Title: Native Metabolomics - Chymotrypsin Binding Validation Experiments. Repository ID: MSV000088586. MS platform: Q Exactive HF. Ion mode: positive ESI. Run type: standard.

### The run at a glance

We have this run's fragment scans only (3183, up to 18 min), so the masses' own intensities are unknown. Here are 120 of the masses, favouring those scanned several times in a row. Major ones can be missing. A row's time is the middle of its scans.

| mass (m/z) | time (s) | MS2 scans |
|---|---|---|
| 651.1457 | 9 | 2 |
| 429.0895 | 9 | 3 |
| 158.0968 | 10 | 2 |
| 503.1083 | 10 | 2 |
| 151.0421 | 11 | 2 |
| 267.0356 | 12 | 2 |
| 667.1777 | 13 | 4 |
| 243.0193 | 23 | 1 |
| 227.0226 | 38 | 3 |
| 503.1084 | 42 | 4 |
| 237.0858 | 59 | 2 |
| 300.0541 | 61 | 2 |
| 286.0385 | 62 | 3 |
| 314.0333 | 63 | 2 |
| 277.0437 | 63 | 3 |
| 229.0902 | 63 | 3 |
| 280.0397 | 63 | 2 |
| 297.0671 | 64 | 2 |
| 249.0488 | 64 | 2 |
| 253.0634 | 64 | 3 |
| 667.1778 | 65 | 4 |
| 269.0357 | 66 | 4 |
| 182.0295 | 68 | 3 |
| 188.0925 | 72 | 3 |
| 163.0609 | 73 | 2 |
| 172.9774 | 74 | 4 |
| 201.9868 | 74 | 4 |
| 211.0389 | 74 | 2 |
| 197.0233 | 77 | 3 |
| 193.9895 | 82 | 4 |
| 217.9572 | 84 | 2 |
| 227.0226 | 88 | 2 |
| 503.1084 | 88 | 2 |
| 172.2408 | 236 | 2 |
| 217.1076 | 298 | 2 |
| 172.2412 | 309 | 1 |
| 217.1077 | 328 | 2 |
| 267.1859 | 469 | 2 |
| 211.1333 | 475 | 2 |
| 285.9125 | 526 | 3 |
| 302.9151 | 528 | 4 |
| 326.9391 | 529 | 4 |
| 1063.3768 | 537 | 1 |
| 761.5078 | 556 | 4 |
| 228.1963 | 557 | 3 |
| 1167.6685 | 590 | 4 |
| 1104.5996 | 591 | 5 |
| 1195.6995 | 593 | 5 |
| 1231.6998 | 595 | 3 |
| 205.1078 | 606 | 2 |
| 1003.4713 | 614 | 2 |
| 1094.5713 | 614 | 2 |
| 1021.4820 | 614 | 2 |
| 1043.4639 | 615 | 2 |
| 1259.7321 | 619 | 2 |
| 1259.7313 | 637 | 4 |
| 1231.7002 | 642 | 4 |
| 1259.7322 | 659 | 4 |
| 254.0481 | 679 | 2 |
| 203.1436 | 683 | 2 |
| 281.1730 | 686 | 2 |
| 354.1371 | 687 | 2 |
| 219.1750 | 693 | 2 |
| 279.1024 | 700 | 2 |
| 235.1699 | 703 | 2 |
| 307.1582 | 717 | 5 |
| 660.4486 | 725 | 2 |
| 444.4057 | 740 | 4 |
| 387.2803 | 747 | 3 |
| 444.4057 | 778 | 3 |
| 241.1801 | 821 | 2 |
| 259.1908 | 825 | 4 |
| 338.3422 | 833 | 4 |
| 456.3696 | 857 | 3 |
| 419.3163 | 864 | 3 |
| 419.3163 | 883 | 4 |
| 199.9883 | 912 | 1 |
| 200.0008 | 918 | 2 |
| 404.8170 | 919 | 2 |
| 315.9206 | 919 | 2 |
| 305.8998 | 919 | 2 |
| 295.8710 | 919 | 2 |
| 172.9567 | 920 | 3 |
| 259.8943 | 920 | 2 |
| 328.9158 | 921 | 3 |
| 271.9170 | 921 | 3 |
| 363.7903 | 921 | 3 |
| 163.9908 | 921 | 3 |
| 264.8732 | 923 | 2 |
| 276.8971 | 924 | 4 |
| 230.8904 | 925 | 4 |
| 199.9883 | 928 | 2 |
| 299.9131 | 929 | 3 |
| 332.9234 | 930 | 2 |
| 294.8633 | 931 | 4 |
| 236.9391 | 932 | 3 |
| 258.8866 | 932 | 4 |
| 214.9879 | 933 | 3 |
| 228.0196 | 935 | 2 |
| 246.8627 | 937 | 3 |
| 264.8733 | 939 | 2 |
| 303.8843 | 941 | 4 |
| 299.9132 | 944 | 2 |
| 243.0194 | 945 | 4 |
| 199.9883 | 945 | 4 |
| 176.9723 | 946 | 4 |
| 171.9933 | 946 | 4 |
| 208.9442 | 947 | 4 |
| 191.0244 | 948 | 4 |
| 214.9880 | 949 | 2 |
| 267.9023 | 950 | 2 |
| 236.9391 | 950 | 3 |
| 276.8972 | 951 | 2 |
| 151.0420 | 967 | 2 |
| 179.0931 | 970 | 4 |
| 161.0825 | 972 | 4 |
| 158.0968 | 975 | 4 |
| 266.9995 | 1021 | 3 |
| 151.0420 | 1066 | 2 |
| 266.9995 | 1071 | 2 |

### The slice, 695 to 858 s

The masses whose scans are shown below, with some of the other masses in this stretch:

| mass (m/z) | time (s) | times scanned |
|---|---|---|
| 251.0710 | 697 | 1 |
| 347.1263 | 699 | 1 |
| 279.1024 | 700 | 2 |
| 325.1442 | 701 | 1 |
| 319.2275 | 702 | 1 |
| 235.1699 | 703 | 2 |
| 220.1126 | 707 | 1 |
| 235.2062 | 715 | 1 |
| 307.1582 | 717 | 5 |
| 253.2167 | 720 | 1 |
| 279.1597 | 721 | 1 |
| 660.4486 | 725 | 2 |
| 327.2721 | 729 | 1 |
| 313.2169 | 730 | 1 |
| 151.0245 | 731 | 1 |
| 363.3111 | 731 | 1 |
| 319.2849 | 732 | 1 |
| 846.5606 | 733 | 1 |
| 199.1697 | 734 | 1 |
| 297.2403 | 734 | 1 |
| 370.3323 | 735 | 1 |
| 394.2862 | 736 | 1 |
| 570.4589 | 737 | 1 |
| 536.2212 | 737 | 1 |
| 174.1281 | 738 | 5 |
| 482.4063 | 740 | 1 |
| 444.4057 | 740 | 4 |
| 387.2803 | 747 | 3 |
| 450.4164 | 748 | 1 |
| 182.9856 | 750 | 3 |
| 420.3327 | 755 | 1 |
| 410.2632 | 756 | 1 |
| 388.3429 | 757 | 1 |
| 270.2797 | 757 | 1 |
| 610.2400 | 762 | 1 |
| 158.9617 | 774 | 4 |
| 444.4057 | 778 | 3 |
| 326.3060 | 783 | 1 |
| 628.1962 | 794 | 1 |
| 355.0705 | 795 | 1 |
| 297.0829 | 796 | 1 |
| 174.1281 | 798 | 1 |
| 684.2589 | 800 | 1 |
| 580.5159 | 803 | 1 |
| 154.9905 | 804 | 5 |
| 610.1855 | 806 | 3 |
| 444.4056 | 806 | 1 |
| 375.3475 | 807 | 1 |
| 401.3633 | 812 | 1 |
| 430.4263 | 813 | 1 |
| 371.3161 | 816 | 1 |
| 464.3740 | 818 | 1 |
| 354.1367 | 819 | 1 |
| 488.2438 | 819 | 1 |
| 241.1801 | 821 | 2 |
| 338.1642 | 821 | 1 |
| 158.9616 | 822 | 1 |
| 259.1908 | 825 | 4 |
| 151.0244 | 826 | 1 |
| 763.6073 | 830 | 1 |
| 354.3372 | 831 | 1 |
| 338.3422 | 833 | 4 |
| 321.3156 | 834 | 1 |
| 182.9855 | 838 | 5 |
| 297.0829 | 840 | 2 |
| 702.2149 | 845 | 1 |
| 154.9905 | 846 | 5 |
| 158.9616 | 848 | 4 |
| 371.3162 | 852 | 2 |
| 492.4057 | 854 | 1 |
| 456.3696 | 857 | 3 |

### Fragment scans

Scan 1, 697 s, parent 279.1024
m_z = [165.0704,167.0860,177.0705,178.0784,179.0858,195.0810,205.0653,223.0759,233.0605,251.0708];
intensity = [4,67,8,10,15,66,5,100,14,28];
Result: Composition C18H15O3+; not identified further.
Peaks:
- 251.0708: C16H11O3+ loss of C2H4
- 233.0605: C16H9O2+ loss of C2H6O
- 223.0759: C15H11O2+ loss of C3H4O
- 205.0653: C15H9O+ loss of C3H6O2
- 195.0810: C14H11O+ loss of C4H4O2
- 179.0858: C14H11+ loss of C4H4O3
- 178.0784: C14H10+•
- 177.0705: C14H9+ loss of C4H6O3
- 167.0860: C13H11+ loss of C5H4O3

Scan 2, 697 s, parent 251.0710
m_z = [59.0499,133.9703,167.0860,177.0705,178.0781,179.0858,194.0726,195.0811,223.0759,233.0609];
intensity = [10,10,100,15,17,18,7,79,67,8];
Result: Composition C16H11O3+; not identified further.
Peaks:
- 233.0609: C16H9O2+ loss of H2O
- 223.0759: C15H11O2+ loss of CO
- 195.0811: C14H11O+ loss of C2O2
- 179.0858: C14H11+ loss of C2O3
- 178.0781: C14H10+•
- 177.0705: C14H9+ loss of C2H2O3
- 167.0860: C13H11+ loss of C3O3

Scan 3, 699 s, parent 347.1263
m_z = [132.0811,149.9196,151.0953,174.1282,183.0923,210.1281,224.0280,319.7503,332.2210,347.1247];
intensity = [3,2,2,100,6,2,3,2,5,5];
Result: Composition C20H20NaO4+; not identified further. Another ion of the same compound would help confirm this. Much of the strong signal is not assigned to this ion.

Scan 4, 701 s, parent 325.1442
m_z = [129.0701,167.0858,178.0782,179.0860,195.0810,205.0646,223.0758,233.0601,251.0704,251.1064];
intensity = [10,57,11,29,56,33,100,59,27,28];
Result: C20H21O4+; most likely C20H20O4 as [M+H]+. No structure assigned.
Peaks:
- 251.1064: C17H15O2+ loss of C3H6O2
- 251.0704: C16H11O3+ loss of C4H10O
- 223.0758: C15H11O2+ loss of C5H10O2
- 205.0646: C15H9O+ loss of C5H12O3
- 195.0810: C14H11O+ loss of C6H10O3
- 179.0860: C14H11+ loss of C6H10O4
- 178.0782: C14H10+•
- 167.0858: C13H11+ loss of C7H10O4
- 129.0701: C10H9+ loss of C10H12O4
Structure candidates for C20H20O4 [M+H]+, most likely first:
- 0.34 diethyl (E)-2,3-diphenylbut-2-enedioate, CCOC(=O)C(=C(C(=O)OCC)c1ccccc1)c1ccccc1
- 0.66 none of these

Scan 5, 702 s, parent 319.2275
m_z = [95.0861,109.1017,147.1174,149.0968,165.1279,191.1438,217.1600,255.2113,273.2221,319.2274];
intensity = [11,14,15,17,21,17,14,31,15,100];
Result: Composition C20H31O3+; not identified further.
Peaks:
- 319.2274: C20H31O3+ (precursor)
- 273.2221: C19H29O+ loss of CH2O2
- 255.2113: C19H27+ loss of CH2O2 + H2O
- 217.1600: C15H21O+ loss of C5H10O2
- 191.1438: C13H19O+ loss of C7H12O2
- 165.1279: C11H17O+ loss of C9H14O2
- 149.0968: C10H13O+ loss of C10H18O2
- 147.1174: C11H15+ loss of C9H16O3
- 109.1017: C8H13+
- 95.0861: C7H11+

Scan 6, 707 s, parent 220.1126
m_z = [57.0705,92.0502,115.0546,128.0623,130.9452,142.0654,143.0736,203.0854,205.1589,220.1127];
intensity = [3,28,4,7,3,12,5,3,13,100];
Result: C16H14N+; most likely C16H13N as [M+H]+. No structure assigned. Likely class: Naphthalenes.
Peaks:
- 220.1127: C16H14N+ (precursor)
- 203.0854: C16H11+ loss of NH3
- 143.0736: C10H9N+•
- 142.0654: C10H8N+ loss of C6H6
- 128.0623: C10H8+•
- 115.0546: C9H7+ loss of C7H7N
- 92.0502: C6H6N+ loss of C10H8

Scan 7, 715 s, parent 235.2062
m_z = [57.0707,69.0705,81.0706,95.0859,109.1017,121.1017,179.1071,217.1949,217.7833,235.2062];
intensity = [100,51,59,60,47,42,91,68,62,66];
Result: Composition C16H27O+; not identified further.
Peaks:
- 235.2062: C16H27O+ (precursor)
- 217.1949: C16H25+ loss of H2O
- 121.1017: C9H13+ loss of C7H14O
- 109.1017: C8H13+ loss of C8H14O
- 95.0859: C7H11+ loss of C9H16O
- 81.0706: C6H9+ loss of C10H18O
- 69.0705: C5H9+ loss of C11H18O
- 57.0707: C4H9+ loss of C12H18O

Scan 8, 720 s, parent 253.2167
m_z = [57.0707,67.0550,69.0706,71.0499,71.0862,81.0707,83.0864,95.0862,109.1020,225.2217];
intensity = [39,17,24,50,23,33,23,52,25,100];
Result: Composition C16H29O2+; not identified further. Likely class: Fatty Acyls.
Peaks:
- 225.2217: C15H29O+ loss of CO
- 109.1020: C8H13+ loss of C8H16O2
- 95.0862: C7H11+ loss of C9H18O2
- 83.0864: C6H11+ loss of C10H18O2
- 81.0707: C6H9+ loss of C10H20O2
- 71.0862: C5H11+ loss of C11H18O2
- 71.0499: C4H7O+ loss of C12H22O
- 69.0706: C5H9+ loss of C11H20O2
- 67.0550: C5H7+ loss of C11H22O2
- 57.0707: C4H9+ loss of C12H20O2

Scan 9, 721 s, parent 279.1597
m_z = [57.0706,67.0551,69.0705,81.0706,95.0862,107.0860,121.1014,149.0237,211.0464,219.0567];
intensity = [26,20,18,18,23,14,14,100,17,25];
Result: C16H23O4+; most likely C16H22O4 as [M+H]+. No structure assigned.
Peaks:
- 149.0237: C8H5O3+ loss of C8H18O
- 121.1014: C9H13+ loss of C7H10O4
- 107.0860: C8H11+ loss of C8H12O4
- 95.0862: C7H11+ loss of C9H12O4
- 81.0706: C6H9+ loss of C10H14O4
- 69.0705: C5H9+
- 67.0551: C5H7+
- 57.0706: C4H9+

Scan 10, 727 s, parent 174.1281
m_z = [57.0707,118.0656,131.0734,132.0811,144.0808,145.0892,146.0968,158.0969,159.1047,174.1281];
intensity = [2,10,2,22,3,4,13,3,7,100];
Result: Tentative: 2,2,4-Trimethyl-1,2-dihydroquinoline (C12H15N, [M+H]+), CC1=CC(C)(C)Nc2ccccc21, or a close isomer.
Peaks:
- 174.1281: C12H16N+ (precursor)
- 159.1047: C11H13N+•
- 158.0969: C11H12N+ loss of CH4
- 146.0968: C10H12N+ loss of C2H4
- 145.0892: C10H11N+•
- 144.0808: C10H10N+ loss of C2H6
- 132.0811: C9H10N+ loss of C3H6
- 118.0656: C8H8N+ loss of C4H8
- 57.0707: C4H9+ loss of C8H7N

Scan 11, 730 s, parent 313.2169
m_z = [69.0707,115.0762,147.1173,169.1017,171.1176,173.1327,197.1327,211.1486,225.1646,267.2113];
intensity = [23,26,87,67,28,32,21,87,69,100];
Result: Composition C21H29O2+; not identified further.
Peaks:
- 267.2113: C20H27+ loss of CH2O2
- 225.1646: C17H21+ loss of C4H8O2
- 211.1486: C16H19+ loss of C5H10O2
- 197.1327: C15H17+ loss of C6H12O2
- 173.1327: C13H17+ loss of C8H12O2
- 171.1176: C13H15+ loss of C8H14O2
- 169.1017: C13H13+ loss of C8H16O2
- 147.1173: C11H15+ loss of C10H14O2
- 115.0762: C6H11O2+ loss of C15H18
- 69.0707: C5H9+

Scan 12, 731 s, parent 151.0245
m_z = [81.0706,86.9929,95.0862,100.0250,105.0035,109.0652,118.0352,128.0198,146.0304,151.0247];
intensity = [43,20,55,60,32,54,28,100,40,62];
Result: Unassigned.

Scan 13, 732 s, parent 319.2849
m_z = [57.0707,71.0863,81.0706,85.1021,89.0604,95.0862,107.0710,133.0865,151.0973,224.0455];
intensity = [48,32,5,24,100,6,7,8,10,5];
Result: Triethylene Glycol Monododecyl Ether, C18H38O4, [M+H]+, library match (level 2). SMILES CCCCCCCCCCCCOCCOCCOCCO Chain, branch and double-bond positions are not determined.
Peaks:
- 151.0973: C6H15O4+ loss of C12H24
- 107.0710: C4H11O3+
- 85.1021: C6H13+
- 71.0863: C5H11+
- 57.0707: C4H9+

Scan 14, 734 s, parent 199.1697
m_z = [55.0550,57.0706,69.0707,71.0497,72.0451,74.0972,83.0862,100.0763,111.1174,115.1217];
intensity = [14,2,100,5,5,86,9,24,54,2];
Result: C12H23O2+; most likely C12H22O2 as [M+H]+. No structure assigned.
Peaks:
- 111.1174: C8H15+ loss of C4H8O2
- 83.0862: C6H11+ loss of C6H12O2
- 71.0497: C4H7O+ loss of C8H16O
- 69.0707: C5H9+ loss of C7H14O2
- 55.0550: C4H7+ loss of C8H16O2

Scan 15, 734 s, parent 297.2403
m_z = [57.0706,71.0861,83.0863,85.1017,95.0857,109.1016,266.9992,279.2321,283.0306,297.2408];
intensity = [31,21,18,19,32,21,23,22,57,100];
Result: Composition C16H34NaO3+; not identified further. Another ion of the same compound would help confirm this.
Peaks:
- 297.2408: C16H34NaO3+ (precursor)
- 109.1016: C8H13+
- 95.0857: C7H11+
- 85.1017: C6H13+
- 83.0863: C6H11+
- 71.0861: C5H11+
- 57.0706: C4H9+

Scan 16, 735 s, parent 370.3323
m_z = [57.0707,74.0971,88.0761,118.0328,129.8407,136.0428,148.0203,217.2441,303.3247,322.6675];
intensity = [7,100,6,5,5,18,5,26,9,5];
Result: Composition C22H44NO3+; not identified further.
Peaks:
- 88.0761: C4H10NO+
- 74.0971: C4H12N+
- 57.0707: C4H9+

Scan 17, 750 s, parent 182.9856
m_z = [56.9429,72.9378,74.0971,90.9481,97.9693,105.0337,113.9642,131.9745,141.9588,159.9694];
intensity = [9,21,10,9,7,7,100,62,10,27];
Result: Likely inorganic or metal-containing ion.

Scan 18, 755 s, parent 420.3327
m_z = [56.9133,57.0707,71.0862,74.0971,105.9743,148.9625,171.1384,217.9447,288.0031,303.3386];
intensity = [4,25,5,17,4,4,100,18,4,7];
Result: [M+NH4]+ of C22H42O6; best candidate, uncertain: Triethylene glycol bis(2-ethylhexanoate), CCCCC(CC)C(=O)OCCOCCOCCOC(=O)C(CC)CCCC.
Peaks:
- 171.1384: C10H19O2+
- 71.0862: C5H11+
- 57.0707: C4H9+
Structure candidates for C22H42O6 [M+NH4]+, most likely first:
- 0.59 Triethylene glycol bis(2-ethylhexanoate), CCCCC(CC)C(=O)OCCOCCOCCOC(=O)C(CC)CCCC
- 0.41 none of these

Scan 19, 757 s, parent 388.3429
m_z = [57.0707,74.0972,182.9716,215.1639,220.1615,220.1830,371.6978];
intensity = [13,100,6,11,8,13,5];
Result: Tentative composition C22H46NO4+.
Peaks:
- 215.1639: C12H23O3+ loss of C10H23NO
- 74.0972: C4H12N+
- 57.0707: C4H9+

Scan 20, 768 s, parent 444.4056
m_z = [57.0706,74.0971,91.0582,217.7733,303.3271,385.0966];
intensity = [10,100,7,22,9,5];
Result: Tentative composition C26H54NO4+.
Peaks:
- 74.0971: C4H12N+
- 57.0706: C4H9+

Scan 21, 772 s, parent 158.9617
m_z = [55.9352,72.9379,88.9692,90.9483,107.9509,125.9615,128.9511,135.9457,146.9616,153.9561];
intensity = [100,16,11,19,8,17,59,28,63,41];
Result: Likely salt cluster ion.

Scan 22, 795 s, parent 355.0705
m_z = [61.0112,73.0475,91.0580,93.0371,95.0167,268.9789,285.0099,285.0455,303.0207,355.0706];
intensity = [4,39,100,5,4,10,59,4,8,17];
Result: Likely siloxane background ion.

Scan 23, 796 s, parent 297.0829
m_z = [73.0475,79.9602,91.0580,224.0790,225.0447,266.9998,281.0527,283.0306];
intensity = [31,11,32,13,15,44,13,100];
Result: Reads as iron adduct ion (FeC10H25O4S+).

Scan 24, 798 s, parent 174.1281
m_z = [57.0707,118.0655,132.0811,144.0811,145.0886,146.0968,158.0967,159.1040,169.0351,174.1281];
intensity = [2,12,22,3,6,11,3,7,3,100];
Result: Likely 2,2,4-Trimethyl-1,2-dihydroquinoline, CC1=CC(C)(C)Nc2ccccc21 (C12H15N, [M+H]+).
Peaks:
- 174.1281: C12H16N+ (precursor)
- 159.1040: C11H13N+•
- 158.0967: C11H12N+ loss of CH4
- 146.0968: C10H12N+ loss of C2H4
- 145.0886: C10H11N+•
- 144.0811: C10H10N+ loss of C2H6
- 132.0811: C9H10N+ loss of C3H6
- 118.0655: C8H8N+ loss of C4H8
- 57.0707: C4H9+ loss of C8H7N
Structure candidates for C12H15N [M+H]+, most likely first:
- 0.86 2,2,4-Trimethyl-1,2-dihydroquinoline, CC1=CC(C)(C)Nc2ccccc21
- 0.14 none of these

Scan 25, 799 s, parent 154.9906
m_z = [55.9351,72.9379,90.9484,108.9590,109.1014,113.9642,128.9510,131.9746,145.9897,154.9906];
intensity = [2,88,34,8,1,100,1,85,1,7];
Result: Likely inorganic or metal-containing ion.

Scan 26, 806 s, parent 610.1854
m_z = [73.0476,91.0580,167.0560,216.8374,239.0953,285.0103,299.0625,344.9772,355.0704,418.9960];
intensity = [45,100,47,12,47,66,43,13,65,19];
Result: Likely siloxane background ion.

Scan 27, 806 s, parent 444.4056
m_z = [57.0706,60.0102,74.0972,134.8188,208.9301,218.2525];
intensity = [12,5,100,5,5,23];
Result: Tentative composition C26H54NO4+.
Peaks:
- 74.0972: C4H12N+
- 57.0706: C4H9+
Structure candidates for C26H53NO4 [M+H]+, most likely first:
- 0.07 (1-hydroxy-3-octadecoxypropan-2-yl) N-butylcarbamate, CCCCCCCCCCCCCCCCCCOCC(CO)OC(=O)NCCCC
- 0.93 none of these

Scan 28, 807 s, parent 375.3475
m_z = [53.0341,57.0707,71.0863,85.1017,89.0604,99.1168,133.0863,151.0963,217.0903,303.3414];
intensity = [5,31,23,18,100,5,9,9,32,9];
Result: Tentatively 1-[2-[2-(2-butoxyethoxy)ethoxy]ethoxy]dodecane, CCCCCCCCCCCCOCCOCCOCCOCCCC or a related isomer (C22H46O4, [M+H]+).
Peaks:
- 151.0963: C6H15O4+
- 99.1168: C7H15+
- 85.1017: C6H13+
- 71.0863: C5H11+
- 57.0707: C4H9+

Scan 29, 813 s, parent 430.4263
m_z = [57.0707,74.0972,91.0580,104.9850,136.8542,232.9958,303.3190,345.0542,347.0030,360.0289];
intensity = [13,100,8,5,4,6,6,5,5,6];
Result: Tentative composition C26H56NO3+. A better scan would help confirm this.
Peaks:
- 57.0707: C4H9+

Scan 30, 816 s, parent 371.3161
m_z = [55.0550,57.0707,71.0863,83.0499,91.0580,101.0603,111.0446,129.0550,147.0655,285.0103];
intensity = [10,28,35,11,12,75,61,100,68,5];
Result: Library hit: Di(2-ethylhexyl) adipate; C22H42O4; [M+H]+; C(CC)(CCCC)COC(=O)CCCCC(=O)OCC(CC)CCCC.
Peaks:
- 147.0655: C6H11O4+
- 129.0550: C6H9O3+
- 111.0446: C6H7O2+
- 101.0603: C5H9O2+
- 83.0499: C5H7O+
- 71.0863: C5H11+
- 57.0707: C4H9+ from *CCCC
- 55.0550: C4H7+

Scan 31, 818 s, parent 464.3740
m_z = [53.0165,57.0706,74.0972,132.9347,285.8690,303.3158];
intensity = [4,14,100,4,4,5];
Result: Tentative composition C28H50NO4+.
Peaks:
- 74.0972: C4H12N+
- 57.0706: C4H9+

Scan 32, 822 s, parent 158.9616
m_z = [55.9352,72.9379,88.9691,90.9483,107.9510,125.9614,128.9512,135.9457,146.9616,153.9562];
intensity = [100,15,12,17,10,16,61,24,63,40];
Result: Likely salt cluster ion.

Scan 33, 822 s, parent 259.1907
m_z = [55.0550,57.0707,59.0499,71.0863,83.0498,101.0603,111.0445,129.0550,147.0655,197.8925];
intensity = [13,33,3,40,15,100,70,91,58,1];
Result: Likely Mono(2-ethylhexyl) adipate, CCCCC(CC)COC(=O)CCCCC(=O)O or a close isomer (C14H26O4, [M+H]+).
Peaks:
- 147.0655: C6H11O4+ loss of C8H16
- 129.0550: C6H9O3+ loss of C8H18O
- 111.0445: C6H7O2+
- 101.0603: C5H9O2+ loss of C9H18O2
- 83.0498: C5H7O+ loss of C9H20O3
- 71.0863: C5H11+ loss of C9H16O4
- 57.0707: C4H9+
- 55.0550: C4H7+
Structure candidates for C14H26O4 [M+H]+, most likely first:
- 0.40 Mono(2-ethylhexyl) adipate, CCCCC(CC)COC(=O)CCCCC(=O)O
- 0.04 Diisobutyl adipate, CC(C)COC(=O)CCCCC(=O)OCC(C)C
- 0.56 none of these

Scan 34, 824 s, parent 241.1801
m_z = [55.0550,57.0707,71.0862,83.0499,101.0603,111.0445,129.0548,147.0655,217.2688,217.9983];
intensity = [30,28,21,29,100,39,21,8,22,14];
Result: Elutes with scan 33, and the two masses fit one molecule, C14H26O4, as [M+H]+ there and [M+H-H2O]+ here. The ion is then C14H25O3+.
Peaks:
- 129.0548: C6H9O3+ loss of C8H16
- 111.0445: C6H7O2+ loss of C8H18O
- 101.0603: C5H9O2+ loss of C9H16O
- 83.0499: C5H7O+ loss of C9H18O2
- 71.0862: C5H11+ loss of C9H14O3
- 57.0707: C4H9+ loss of C10H16O3
- 55.0550: C4H7+ loss of C10H18O3

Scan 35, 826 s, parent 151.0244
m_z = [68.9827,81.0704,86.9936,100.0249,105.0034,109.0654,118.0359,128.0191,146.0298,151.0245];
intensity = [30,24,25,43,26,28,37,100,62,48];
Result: No confident match or formula.

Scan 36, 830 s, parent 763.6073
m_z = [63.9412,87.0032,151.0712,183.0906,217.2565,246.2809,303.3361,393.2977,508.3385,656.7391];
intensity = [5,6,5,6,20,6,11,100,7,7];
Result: Likely Di(2-ethylhexyl) adipate, CCCCC(CC)COC(=O)CCCCC(=O)OCC(CC)CCCC (C22H42O4, [2M+Na]+). Another ion of the same compound would help confirm this.
Peaks:
- 393.2977: C22H42NaO4+

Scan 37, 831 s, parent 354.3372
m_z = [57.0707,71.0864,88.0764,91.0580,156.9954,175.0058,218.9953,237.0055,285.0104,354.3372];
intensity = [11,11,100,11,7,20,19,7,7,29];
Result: Composition C22H44NO2+; not identified further.
Peaks:
- 354.3372: C22H44NO2+ (precursor)
- 88.0764: C4H10NO+
- 71.0864: C5H11+
- 57.0707: C4H9+

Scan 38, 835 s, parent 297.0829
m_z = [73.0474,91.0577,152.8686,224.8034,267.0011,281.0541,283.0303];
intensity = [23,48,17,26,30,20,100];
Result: Reads as iron adduct ion (FeC10H25O4S+).

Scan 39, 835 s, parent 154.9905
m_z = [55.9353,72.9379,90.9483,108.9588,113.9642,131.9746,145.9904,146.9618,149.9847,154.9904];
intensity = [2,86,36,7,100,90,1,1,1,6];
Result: Likely inorganic or metal-containing ion.

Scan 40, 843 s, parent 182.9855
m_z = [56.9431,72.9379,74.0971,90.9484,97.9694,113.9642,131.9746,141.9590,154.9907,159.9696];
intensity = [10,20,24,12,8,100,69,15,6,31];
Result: Likely inorganic or metal-containing ion.

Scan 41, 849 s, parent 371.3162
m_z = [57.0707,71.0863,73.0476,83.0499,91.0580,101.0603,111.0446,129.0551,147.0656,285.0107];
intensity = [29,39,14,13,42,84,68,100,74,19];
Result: Likely Di(2-ethylhexyl) adipate, CCCCC(CC)COC(=O)CCCCC(=O)OCC(CC)CCCC (C22H42O4, [M+H]+).
Peaks:
- 147.0656: C6H11O4+
- 129.0551: C6H9O3+
- 111.0446: C6H7O2+
- 101.0603: C5H9O2+
- 83.0499: C5H7O+
- 71.0863: C5H11+
- 57.0707: C4H9+ from *CCCC
Structure candidates for C22H42O4 [M+H]+, most likely first:
- 0.87 Di(2-ethylhexyl) adipate, CCCCC(CC)COC(=O)CCCCC(=O)OCC(CC)CCCC
- 0.13 none of these

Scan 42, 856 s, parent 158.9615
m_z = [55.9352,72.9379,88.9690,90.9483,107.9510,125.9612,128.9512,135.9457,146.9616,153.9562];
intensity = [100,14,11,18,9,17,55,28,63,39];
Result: Likely salt cluster ion.

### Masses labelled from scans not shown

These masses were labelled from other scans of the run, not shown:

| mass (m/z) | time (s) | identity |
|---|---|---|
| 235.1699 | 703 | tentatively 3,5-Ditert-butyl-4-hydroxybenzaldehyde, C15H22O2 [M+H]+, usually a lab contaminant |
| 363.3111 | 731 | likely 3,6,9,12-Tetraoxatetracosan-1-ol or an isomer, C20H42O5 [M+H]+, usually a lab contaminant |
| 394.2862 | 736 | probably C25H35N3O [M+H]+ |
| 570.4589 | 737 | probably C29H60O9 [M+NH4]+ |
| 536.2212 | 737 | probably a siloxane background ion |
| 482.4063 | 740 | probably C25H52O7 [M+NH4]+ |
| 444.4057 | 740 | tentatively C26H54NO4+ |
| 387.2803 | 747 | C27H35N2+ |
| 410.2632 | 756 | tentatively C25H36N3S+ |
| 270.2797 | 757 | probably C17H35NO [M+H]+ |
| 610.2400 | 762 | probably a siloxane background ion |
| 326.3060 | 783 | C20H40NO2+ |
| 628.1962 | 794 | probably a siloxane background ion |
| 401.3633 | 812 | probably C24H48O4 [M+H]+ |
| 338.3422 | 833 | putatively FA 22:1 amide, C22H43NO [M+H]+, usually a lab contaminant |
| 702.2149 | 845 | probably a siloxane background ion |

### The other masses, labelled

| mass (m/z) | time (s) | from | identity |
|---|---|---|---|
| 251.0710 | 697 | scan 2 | C16H11O3+ |
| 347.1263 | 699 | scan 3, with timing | probably [M+Na]+ of the molecule that gives 325.1442 (C20H20O4) |
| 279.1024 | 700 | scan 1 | C18H15O3+ |
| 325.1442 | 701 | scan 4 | probably C20H20O4 [M+H]+ |
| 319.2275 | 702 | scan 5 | C20H31O3+ |
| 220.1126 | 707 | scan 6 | probably C16H13N [M+H]+ |
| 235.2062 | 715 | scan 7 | C16H27O+ |
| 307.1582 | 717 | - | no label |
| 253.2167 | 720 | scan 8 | C16H29O2+ |
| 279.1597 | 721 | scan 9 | probably C16H22O4 [M+H]+ |
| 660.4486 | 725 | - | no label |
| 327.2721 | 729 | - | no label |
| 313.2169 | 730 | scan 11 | C21H29O2+ |
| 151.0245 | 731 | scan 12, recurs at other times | no label (perhaps background, or a peak's tail) |
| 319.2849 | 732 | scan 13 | putatively Triethylene Glycol Monododecyl Ether or an isomer, C18H38O4 [M+H]+, usually a lab contaminant |
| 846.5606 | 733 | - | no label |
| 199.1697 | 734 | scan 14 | probably C12H22O2 [M+H]+ |
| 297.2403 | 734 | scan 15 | probably C16H34NaO3+ |
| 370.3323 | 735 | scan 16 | C22H44NO3+ |
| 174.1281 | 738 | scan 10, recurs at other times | tentatively 2,2,4-Trimethyl-1,2-dihydroquinoline or an isomer, C12H15N [M+H]+, usually a lab contaminant (perhaps background, or a peak's tail) |
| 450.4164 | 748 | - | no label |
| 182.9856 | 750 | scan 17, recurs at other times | probably an inorganic or metal-containing ion (perhaps background, or a peak's tail) |
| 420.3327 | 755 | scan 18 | tentatively Triethylene glycol bis(2-ethylhexanoate), C22H42O6 [M+NH4]+, usually a lab contaminant |
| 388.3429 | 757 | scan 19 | tentatively C22H46NO4+ |
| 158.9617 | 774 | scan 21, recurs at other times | probably a salt cluster ion (perhaps background, or a peak's tail) |
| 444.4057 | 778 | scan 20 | tentatively C26H54NO4+ |
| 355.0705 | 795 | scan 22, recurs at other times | probably a siloxane background ion (perhaps background, or a peak's tail) |
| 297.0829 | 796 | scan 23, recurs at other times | probably an iron adduct ion (perhaps background, or a peak's tail) |
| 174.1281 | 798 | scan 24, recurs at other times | likely 2,2,4-Trimethyl-1,2-dihydroquinoline, C12H15N [M+H]+, usually a lab contaminant (perhaps background, or a peak's tail) |
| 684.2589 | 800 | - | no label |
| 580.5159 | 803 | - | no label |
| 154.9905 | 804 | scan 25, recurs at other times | probably an inorganic or metal-containing ion (perhaps background, or a peak's tail) |
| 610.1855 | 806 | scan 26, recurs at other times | probably a siloxane background ion (perhaps background, or a peak's tail) |
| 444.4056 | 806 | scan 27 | tentatively C26H54NO4+ |
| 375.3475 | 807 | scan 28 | tentatively 1-[2-[2-(2-butoxyethoxy)ethoxy]ethoxy]dodecane or an isomer, C22H46O4 [M+H]+, usually a lab contaminant |
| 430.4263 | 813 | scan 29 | tentatively C26H56NO3+ |
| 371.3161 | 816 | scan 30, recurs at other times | putatively Di(2-ethylhexyl) adipate, C22H42O4 [M+H]+, usually a lab contaminant (perhaps background, or a peak's tail) |
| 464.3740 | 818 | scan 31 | tentatively C28H50NO4+ |
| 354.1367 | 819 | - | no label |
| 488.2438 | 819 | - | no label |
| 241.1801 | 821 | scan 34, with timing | probably [M+H-H2O]+ of the molecule that gives 259.1908 (likely Mono(2-ethylhexyl) adipate or an isomer), usually a lab contaminant |
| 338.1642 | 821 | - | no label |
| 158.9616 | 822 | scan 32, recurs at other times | probably a salt cluster ion (perhaps background, or a peak's tail) |
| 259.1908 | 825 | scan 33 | likely Mono(2-ethylhexyl) adipate or an isomer, C14H26O4 [M+H]+, usually a lab contaminant |
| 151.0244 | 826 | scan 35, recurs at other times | no label (perhaps background, or a peak's tail) |
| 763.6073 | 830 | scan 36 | likely Di(2-ethylhexyl) adipate, C22H42O4 [2M+Na]+, usually a lab contaminant |
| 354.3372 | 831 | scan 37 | C22H44NO2+ |
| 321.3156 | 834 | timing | probably [M+H-NH3]+ of the molecule that gives 338.3422 (putatively FA 22:1 amide), usually a lab contaminant |
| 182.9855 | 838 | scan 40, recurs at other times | probably an inorganic or metal-containing ion (perhaps background, or a peak's tail) |
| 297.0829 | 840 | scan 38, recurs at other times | probably an iron adduct ion (perhaps background, or a peak's tail) |
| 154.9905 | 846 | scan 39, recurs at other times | probably an inorganic or metal-containing ion (perhaps background, or a peak's tail) |
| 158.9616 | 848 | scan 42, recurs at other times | probably a salt cluster ion (perhaps background, or a peak's tail) |
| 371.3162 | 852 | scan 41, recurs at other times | likely Di(2-ethylhexyl) adipate, C22H42O4 [M+H]+, usually a lab contaminant (perhaps background, or a peak's tail) |
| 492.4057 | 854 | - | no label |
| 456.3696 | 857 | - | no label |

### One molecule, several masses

- At 701 s, 2 masses probably come from one molecule, C20H20O4: 325.1442 [M+H]+ and 347.1263 [M+Na]+.
- At 825 s, 2 masses probably come from one molecule, likely Mono(2-ethylhexyl) adipate or an isomer (C14H26O4), usually a lab contaminant: 259.1908 [M+H]+ and 241.1801 [M+H-H2O]+.
- At 833 s, 2 masses probably come from one molecule, putatively FA 22:1 amide (C22H43NO), usually a lab contaminant: 338.3422 [M+H]+ and 321.3156 [M+H-NH3]+.